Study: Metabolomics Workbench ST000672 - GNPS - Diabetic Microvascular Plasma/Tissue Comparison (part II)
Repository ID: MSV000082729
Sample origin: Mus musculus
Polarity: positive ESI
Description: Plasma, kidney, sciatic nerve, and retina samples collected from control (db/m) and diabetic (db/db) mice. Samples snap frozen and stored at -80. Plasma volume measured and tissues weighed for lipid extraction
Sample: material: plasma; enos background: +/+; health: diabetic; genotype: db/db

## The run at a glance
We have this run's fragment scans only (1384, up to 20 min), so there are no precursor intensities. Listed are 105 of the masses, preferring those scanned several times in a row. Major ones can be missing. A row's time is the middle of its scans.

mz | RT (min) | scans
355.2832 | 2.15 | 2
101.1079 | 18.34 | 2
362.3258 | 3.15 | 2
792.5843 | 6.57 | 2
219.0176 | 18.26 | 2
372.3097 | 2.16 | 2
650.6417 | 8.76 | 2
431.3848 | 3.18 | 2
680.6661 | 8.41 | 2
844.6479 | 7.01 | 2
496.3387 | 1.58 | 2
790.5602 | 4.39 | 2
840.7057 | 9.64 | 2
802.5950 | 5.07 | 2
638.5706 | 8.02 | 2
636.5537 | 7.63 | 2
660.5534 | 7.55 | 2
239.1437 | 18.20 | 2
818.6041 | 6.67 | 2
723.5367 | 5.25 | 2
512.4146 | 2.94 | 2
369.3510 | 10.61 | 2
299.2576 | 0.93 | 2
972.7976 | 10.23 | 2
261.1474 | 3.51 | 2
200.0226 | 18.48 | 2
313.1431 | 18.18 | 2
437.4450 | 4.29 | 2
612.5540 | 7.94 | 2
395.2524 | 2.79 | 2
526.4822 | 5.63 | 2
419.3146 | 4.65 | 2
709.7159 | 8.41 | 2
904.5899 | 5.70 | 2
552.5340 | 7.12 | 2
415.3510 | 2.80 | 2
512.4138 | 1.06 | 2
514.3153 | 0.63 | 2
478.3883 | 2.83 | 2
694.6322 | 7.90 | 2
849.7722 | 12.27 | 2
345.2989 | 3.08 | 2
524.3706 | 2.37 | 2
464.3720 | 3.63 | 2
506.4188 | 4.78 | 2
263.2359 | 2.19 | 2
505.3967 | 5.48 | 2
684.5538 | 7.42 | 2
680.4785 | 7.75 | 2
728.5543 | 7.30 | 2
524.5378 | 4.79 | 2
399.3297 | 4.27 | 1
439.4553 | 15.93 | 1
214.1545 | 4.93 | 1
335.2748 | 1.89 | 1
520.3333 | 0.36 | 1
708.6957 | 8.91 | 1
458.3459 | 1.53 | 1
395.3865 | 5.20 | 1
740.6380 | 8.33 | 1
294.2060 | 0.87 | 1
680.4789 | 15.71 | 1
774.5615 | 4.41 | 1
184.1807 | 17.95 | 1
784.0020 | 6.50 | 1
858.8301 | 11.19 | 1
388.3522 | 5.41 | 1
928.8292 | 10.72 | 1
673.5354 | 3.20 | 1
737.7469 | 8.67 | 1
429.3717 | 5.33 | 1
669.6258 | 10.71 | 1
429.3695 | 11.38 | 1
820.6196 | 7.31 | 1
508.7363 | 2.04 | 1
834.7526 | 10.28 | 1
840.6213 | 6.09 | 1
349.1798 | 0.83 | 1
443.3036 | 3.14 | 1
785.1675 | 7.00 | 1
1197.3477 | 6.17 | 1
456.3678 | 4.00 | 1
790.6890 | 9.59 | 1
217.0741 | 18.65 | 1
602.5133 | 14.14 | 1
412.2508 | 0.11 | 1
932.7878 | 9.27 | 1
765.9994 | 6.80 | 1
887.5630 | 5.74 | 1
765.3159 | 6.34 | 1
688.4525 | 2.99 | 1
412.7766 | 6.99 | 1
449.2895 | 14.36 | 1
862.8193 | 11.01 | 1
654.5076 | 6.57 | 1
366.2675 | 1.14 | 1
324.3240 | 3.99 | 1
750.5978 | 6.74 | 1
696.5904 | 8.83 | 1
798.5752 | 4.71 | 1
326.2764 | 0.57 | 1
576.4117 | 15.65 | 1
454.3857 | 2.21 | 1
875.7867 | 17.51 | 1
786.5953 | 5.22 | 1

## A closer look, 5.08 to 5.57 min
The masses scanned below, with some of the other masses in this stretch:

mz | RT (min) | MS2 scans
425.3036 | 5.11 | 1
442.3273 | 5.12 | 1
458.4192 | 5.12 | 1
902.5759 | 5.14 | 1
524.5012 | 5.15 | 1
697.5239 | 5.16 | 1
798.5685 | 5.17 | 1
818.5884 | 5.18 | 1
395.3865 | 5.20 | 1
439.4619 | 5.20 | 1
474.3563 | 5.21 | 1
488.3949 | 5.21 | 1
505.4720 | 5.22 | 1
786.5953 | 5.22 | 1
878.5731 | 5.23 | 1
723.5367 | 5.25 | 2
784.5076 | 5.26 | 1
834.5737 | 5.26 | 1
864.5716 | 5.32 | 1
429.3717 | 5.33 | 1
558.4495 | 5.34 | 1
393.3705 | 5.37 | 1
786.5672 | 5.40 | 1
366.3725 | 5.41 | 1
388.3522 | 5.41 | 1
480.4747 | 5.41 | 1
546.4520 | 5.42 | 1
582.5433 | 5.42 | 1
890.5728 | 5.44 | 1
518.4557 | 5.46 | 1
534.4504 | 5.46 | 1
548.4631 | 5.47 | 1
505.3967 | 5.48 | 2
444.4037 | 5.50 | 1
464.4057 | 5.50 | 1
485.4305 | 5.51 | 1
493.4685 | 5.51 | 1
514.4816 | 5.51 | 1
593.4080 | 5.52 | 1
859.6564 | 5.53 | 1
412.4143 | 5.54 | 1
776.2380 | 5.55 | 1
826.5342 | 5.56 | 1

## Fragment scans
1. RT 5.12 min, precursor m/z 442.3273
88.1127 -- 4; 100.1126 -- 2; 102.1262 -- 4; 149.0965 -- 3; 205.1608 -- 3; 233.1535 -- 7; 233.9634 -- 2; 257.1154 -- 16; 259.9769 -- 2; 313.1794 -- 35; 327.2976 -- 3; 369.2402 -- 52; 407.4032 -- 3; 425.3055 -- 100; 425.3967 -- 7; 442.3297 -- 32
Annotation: Fragments: 425.3055 C28H41O3+, 369.2402 C24H33O3+, 313.1794 C20H25O3+, 233.1535 C15H21O2+. Composition C28H44NO3+; not identified further. Estimated probability 0.98.

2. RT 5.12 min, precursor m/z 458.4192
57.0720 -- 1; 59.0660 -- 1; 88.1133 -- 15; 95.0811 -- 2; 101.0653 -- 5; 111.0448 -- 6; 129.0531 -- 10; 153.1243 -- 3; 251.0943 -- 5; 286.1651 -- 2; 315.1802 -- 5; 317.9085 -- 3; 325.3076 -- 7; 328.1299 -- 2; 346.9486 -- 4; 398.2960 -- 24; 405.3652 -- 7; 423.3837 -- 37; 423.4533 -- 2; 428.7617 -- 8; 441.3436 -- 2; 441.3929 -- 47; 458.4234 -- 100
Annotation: Losses from the precursor: NH3 to 441.3929, H2O + NH3 to 423.3837. Tentative composition C27H56NO4+. A better scan would help confirm this. Estimated probability 0.69.

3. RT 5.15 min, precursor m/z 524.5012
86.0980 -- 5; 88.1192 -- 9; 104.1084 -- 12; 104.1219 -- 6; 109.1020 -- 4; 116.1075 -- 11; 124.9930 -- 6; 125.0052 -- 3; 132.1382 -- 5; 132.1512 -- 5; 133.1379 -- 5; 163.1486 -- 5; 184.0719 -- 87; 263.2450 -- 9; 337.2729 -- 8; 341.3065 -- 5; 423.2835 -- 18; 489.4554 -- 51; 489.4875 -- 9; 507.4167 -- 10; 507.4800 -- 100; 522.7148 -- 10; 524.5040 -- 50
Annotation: Fragments with one fitting formula: 163.1486 C12H19+, 116.1075 C6H14NO+.

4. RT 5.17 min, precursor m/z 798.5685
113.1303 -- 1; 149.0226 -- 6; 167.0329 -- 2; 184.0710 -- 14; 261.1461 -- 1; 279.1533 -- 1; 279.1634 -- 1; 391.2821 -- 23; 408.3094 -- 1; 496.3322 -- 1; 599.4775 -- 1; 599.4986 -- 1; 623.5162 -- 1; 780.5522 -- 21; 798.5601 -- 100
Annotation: Tentative composition C44H81NO9P+. A better scan would help confirm this. Estimated probability 0.72.

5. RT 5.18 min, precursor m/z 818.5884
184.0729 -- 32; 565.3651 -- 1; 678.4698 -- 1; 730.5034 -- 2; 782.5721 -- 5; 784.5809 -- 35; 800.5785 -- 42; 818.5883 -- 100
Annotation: Losses from the precursor: H2O to 800.5785, 2 H2O to 782.5721. Fragments: 800.5785 C44H83NO9P+, 782.5721 C44H81NO8P+, 730.5034 C39H73NO9P+, 184.0729 C5H15NO4P+. Tentatively the lipid PC 36:2;O2 (C44H84NO10P, [M+H]+). Estimated probability 0.56.

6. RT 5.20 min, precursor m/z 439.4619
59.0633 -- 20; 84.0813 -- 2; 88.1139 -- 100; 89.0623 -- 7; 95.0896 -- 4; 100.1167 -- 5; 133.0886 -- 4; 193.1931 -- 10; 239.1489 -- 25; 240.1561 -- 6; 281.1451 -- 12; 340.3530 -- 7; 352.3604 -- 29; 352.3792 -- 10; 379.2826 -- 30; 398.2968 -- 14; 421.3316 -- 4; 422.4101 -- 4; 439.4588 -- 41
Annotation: Composition C28H59N2O+; not identified further. A better scan would help confirm this.

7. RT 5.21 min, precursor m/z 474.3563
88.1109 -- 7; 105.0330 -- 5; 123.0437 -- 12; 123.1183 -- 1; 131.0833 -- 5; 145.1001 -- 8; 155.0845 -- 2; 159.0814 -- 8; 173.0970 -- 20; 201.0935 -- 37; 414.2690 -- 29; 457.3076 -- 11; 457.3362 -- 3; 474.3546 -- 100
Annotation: Tentative composition C29H48NO4+. Another ion of the same compound would help confirm this.

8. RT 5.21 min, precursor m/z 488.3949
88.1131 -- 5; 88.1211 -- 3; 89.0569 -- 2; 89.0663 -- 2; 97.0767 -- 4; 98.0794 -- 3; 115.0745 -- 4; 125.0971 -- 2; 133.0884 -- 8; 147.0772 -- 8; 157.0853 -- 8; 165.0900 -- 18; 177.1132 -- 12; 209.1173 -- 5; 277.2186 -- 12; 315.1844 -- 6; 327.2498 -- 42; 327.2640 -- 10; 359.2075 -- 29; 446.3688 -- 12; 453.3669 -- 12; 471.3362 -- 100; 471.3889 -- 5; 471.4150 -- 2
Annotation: Peaks explained: 165.0900 C10H13O2+, 157.0853 C8H13O3+. Composition C27H54NO6+; not identified further.

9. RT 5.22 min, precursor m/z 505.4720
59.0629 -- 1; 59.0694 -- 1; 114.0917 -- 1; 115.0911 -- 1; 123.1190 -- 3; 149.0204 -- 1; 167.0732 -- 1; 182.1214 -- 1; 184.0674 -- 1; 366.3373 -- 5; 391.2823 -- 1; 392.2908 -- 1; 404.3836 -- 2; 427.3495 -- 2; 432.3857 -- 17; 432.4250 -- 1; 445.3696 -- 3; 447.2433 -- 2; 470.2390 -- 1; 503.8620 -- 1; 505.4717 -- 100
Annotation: Ranked ion formulas (unconfirmed): C32H61N2O2+, score 0.09.

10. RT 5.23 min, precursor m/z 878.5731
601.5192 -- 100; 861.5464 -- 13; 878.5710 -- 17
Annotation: Losses from the precursor: NH3 to 861.5464. Assigned ions: 861.5464 C45H82O13P+, 601.5192 C39H69O4+. Likely formula C45H81O13P ([M+NH4]+, ion C45H85NO13P+). Estimated probability 0.95. Class: Glycerophospholipids.

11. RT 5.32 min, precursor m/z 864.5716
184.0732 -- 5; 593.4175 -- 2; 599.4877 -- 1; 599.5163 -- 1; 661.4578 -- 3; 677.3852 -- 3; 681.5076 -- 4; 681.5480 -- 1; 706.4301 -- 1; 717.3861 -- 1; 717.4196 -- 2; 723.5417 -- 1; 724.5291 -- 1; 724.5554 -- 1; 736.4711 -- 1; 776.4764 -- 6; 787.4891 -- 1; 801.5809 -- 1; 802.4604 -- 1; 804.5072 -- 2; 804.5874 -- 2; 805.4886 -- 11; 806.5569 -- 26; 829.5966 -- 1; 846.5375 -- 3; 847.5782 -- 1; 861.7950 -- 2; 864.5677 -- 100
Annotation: Tentative composition C46H84NNaO10P+.

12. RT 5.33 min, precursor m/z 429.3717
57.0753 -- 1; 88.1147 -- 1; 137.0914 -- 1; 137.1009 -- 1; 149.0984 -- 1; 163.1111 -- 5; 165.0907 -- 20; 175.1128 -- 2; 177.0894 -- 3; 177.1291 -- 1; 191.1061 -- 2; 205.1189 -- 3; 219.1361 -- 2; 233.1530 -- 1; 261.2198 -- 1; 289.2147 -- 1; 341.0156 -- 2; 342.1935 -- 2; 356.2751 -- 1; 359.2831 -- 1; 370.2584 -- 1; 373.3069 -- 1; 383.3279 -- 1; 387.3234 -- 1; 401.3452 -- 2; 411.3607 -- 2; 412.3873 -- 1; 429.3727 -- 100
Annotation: Losses from the precursor: H2O to 411.3607. Composition C29H49O2+; not identified further. A better scan would help confirm this. Estimated probability 0.97.
Structure candidates for C29H48O2 [M+H]+, most likely first:
Cc1c(C)c2c(c(C)c1O)C=CC(C)(CCCC(C)CCCC(C)CCCC(C)C)O2 (0.24)
C=C(C)C(CCC(C)CCCC(C)C)CCC1(C)CCc2c(C)c(O)c(C)c(C)c2O1 (0.04)
none of these (0.72)

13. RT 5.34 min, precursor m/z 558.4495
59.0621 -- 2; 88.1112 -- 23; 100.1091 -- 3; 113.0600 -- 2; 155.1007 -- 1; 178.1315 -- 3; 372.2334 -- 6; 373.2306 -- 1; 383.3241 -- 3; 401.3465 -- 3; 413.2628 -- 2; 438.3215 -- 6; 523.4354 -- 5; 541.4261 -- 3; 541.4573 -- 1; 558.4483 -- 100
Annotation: Losses from the precursor: NH3 to 541.4261. Fragments with one fitting formula: 88.1112 C5H14N+.

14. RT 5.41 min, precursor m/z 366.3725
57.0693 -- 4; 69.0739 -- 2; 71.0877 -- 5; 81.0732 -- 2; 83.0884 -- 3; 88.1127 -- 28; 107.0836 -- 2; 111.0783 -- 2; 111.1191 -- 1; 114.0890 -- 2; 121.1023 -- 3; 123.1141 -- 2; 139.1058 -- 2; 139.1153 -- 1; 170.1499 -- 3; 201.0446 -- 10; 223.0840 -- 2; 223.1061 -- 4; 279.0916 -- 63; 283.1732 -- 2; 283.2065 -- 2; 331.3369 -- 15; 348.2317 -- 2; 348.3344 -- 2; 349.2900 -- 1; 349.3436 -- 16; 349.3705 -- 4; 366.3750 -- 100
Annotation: Losses from the precursor: H2O + NH3 to 331.3369. Fragments with one fitting formula: 88.1127 C5H14N+, 57.0693 C4H9+.

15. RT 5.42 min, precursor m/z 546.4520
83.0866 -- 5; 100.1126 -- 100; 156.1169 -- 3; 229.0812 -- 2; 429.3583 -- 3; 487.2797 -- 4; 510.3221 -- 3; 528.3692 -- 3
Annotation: Tentative composition C34H60NO4+. A better scan would help confirm this. Estimated probability 0.70.

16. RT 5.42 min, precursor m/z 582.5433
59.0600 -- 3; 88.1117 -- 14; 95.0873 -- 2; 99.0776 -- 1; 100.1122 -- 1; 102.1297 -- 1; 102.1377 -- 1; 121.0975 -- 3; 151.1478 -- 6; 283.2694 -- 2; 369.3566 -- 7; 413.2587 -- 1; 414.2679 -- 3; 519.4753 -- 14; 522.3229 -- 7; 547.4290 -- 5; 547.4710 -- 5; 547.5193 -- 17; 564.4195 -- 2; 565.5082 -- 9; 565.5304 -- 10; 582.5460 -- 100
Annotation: Assigned product ions: 519.4753 C34H63O3+, 151.1478 C11H19+. Tentative composition C36H72NO4+.

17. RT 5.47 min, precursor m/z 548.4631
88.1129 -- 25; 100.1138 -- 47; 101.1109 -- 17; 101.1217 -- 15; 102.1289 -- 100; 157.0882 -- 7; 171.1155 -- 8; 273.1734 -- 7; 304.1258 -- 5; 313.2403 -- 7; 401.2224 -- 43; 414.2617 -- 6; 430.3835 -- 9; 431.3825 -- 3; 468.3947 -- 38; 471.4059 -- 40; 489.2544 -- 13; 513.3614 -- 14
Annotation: Tentative composition C32H63NNaO4+. Another ion of the same compound would help confirm this. Estimated probability 0.65.

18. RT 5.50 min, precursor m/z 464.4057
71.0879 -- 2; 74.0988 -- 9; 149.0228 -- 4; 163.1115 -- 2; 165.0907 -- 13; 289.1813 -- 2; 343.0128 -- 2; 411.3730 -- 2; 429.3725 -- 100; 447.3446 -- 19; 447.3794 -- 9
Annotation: Ranked ion formulas (unconfirmed): C29H54NO3+, score 0.48.

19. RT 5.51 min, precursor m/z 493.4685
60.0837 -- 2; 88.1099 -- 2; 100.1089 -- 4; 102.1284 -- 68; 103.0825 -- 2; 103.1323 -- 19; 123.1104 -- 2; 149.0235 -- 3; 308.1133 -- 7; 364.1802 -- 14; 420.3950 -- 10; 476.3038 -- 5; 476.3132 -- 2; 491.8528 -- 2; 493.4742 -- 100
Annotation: Fragments with one fitting formula: 102.1284 C6H16N+. Ranked ion formulas (unconfirmed): C31H61N2O2+, score 0.11.

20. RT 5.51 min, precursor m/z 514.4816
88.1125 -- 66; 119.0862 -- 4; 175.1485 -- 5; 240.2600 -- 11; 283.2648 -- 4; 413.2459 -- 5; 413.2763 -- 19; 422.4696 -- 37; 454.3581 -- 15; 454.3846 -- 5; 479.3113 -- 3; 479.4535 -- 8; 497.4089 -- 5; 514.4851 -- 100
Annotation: Assigned product ions: 422.4696 C29H60N+, 283.2648 C18H35O2+, 175.1485 C13H19+, 88.1125 C5H14N+. Tentative composition C31H64NO4+. Estimated probability 0.56.

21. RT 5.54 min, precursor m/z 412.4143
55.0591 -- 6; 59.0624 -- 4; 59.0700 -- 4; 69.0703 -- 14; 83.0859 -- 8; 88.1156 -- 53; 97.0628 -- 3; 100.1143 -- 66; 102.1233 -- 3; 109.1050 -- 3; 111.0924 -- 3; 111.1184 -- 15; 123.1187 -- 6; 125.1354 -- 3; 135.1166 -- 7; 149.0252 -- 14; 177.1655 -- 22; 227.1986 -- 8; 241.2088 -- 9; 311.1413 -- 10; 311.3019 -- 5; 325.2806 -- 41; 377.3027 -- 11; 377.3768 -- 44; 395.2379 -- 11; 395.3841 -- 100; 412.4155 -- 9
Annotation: Losses from the precursor: H2O + NH3 to 377.3768. Tentative composition C26H54NO2+. This spectrum alone may not be enough to confirm it.

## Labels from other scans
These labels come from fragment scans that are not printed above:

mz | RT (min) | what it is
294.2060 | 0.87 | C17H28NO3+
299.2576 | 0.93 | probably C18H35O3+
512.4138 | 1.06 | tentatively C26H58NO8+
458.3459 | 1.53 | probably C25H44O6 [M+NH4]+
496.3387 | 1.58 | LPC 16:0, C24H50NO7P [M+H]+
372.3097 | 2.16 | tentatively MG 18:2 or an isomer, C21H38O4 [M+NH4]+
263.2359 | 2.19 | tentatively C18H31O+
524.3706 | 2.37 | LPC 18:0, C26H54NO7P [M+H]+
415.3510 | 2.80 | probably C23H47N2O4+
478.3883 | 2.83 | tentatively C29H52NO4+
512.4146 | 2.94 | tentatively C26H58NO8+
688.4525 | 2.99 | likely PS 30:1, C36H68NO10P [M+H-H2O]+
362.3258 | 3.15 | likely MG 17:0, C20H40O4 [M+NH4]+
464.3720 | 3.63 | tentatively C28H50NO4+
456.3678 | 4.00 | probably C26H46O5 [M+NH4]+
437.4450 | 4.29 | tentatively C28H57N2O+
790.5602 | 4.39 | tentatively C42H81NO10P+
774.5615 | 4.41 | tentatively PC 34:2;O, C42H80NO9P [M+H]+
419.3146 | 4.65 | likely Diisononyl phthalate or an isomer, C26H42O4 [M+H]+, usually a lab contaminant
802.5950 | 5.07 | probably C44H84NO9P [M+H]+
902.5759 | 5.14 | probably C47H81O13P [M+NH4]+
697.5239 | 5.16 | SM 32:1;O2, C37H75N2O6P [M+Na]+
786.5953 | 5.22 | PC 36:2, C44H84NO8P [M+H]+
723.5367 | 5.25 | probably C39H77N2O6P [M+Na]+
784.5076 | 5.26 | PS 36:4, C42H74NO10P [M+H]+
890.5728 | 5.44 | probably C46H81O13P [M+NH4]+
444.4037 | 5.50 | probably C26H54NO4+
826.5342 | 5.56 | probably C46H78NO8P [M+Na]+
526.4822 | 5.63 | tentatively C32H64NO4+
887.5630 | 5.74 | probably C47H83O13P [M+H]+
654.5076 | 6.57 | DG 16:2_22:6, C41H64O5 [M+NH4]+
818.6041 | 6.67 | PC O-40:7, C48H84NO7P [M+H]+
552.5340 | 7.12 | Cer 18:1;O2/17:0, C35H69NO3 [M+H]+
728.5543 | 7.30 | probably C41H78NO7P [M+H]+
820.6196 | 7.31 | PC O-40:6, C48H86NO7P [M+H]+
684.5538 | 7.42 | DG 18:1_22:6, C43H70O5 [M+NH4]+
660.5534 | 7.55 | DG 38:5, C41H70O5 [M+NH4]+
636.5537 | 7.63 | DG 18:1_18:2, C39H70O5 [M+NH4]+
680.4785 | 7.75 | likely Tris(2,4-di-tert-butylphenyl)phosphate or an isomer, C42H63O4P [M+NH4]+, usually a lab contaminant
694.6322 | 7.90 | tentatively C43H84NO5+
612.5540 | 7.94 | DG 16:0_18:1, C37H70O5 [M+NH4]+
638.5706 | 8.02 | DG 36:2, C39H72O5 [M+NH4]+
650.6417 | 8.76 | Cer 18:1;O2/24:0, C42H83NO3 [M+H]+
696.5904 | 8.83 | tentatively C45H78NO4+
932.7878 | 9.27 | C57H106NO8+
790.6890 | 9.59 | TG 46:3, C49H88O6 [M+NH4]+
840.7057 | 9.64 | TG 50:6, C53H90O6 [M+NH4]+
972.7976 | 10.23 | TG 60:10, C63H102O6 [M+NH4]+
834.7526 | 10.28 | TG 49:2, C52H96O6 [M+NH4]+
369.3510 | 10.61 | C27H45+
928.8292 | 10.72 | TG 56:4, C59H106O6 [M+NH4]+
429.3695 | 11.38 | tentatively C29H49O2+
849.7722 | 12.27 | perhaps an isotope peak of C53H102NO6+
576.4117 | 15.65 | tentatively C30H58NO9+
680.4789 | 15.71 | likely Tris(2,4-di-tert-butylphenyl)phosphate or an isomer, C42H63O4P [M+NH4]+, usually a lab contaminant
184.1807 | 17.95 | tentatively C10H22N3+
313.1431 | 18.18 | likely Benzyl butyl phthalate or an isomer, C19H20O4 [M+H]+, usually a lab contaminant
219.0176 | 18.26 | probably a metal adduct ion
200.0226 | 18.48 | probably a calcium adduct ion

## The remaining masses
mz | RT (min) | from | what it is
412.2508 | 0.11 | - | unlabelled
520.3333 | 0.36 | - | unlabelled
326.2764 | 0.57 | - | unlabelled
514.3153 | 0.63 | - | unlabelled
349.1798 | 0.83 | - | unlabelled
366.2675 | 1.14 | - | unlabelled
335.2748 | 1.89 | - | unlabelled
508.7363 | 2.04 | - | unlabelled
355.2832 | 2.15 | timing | probably [M+H]+ of the molecule that gives 372.3097 (tentatively MG 18:2 or an isomer)
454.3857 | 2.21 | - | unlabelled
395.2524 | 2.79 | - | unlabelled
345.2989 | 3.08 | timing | probably [M+H]+ of the molecule that gives 362.3258 (likely MG 17:0)
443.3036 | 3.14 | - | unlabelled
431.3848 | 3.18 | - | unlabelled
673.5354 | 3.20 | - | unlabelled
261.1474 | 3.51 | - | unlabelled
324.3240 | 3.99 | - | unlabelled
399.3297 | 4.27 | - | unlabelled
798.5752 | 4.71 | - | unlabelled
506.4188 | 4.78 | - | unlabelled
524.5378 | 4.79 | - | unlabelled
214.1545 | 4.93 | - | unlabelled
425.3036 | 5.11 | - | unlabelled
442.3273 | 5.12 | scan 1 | C28H44NO3+
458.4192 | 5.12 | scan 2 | tentatively C27H56NO4+
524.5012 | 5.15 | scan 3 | unlabelled
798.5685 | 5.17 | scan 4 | tentatively C44H81NO9P+
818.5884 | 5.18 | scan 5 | tentatively PC 36:2;O2, C44H84NO10P [M+H]+
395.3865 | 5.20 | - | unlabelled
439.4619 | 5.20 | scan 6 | probably C28H59N2O+
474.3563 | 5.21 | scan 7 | tentatively C29H48NO4+
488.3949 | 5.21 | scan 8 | probably C27H54NO6+
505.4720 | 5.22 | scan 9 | unlabelled
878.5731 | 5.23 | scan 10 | probably C45H81O13P [M+NH4]+
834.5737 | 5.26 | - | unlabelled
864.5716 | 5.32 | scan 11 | tentatively C46H84NNaO10P+
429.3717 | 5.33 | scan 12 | probably C29H49O2+
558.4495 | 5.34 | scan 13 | unlabelled
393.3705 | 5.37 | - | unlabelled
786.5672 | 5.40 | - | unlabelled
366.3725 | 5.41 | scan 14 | unlabelled
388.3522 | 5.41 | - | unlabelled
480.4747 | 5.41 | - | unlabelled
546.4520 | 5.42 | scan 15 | tentatively C34H60NO4+
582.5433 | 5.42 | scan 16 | tentatively C36H72NO4+
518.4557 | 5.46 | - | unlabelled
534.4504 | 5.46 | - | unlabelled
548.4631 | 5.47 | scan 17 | tentatively C32H63NNaO4+
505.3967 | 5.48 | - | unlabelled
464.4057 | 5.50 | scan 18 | unlabelled
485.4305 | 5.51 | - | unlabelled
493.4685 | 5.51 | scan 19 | unlabelled
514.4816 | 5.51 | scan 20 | tentatively C31H64NO4+
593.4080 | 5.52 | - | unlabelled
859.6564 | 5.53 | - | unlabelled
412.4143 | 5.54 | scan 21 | tentatively C26H54NO2+
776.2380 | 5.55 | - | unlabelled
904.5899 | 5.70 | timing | probably [M+NH4]+ of the molecule that gives 887.5630 (C47H83O13P)
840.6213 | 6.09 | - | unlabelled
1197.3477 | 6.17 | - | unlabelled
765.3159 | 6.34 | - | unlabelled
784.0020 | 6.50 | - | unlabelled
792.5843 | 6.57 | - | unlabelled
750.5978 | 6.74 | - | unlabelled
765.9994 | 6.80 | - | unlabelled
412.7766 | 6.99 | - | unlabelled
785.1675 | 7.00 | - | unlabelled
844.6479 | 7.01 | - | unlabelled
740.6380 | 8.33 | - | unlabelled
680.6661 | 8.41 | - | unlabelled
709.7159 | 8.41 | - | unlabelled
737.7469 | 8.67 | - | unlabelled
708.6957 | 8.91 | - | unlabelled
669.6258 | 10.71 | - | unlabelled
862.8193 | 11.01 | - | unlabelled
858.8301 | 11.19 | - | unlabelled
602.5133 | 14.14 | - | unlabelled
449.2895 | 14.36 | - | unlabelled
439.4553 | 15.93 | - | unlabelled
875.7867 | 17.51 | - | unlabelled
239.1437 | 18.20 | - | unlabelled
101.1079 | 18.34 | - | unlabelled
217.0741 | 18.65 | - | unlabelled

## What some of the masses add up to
- At 2.16 min, 2 masses probably come from one molecule, tentatively MG 18:2 or an isomer (C21H38O4): 372.3097 [M+NH4]+ and 355.2832 [M+H]+.
- At 3.15 min, 2 masses probably come from one molecule, likely MG 17:0 (C20H40O4): 362.3258 [M+NH4]+ and 345.2989 [M+H]+.
- At 5.74 min, 2 masses probably come from one molecule, C47H83O13P: 887.5630 [M+H]+ and 904.5899 [M+NH4]+.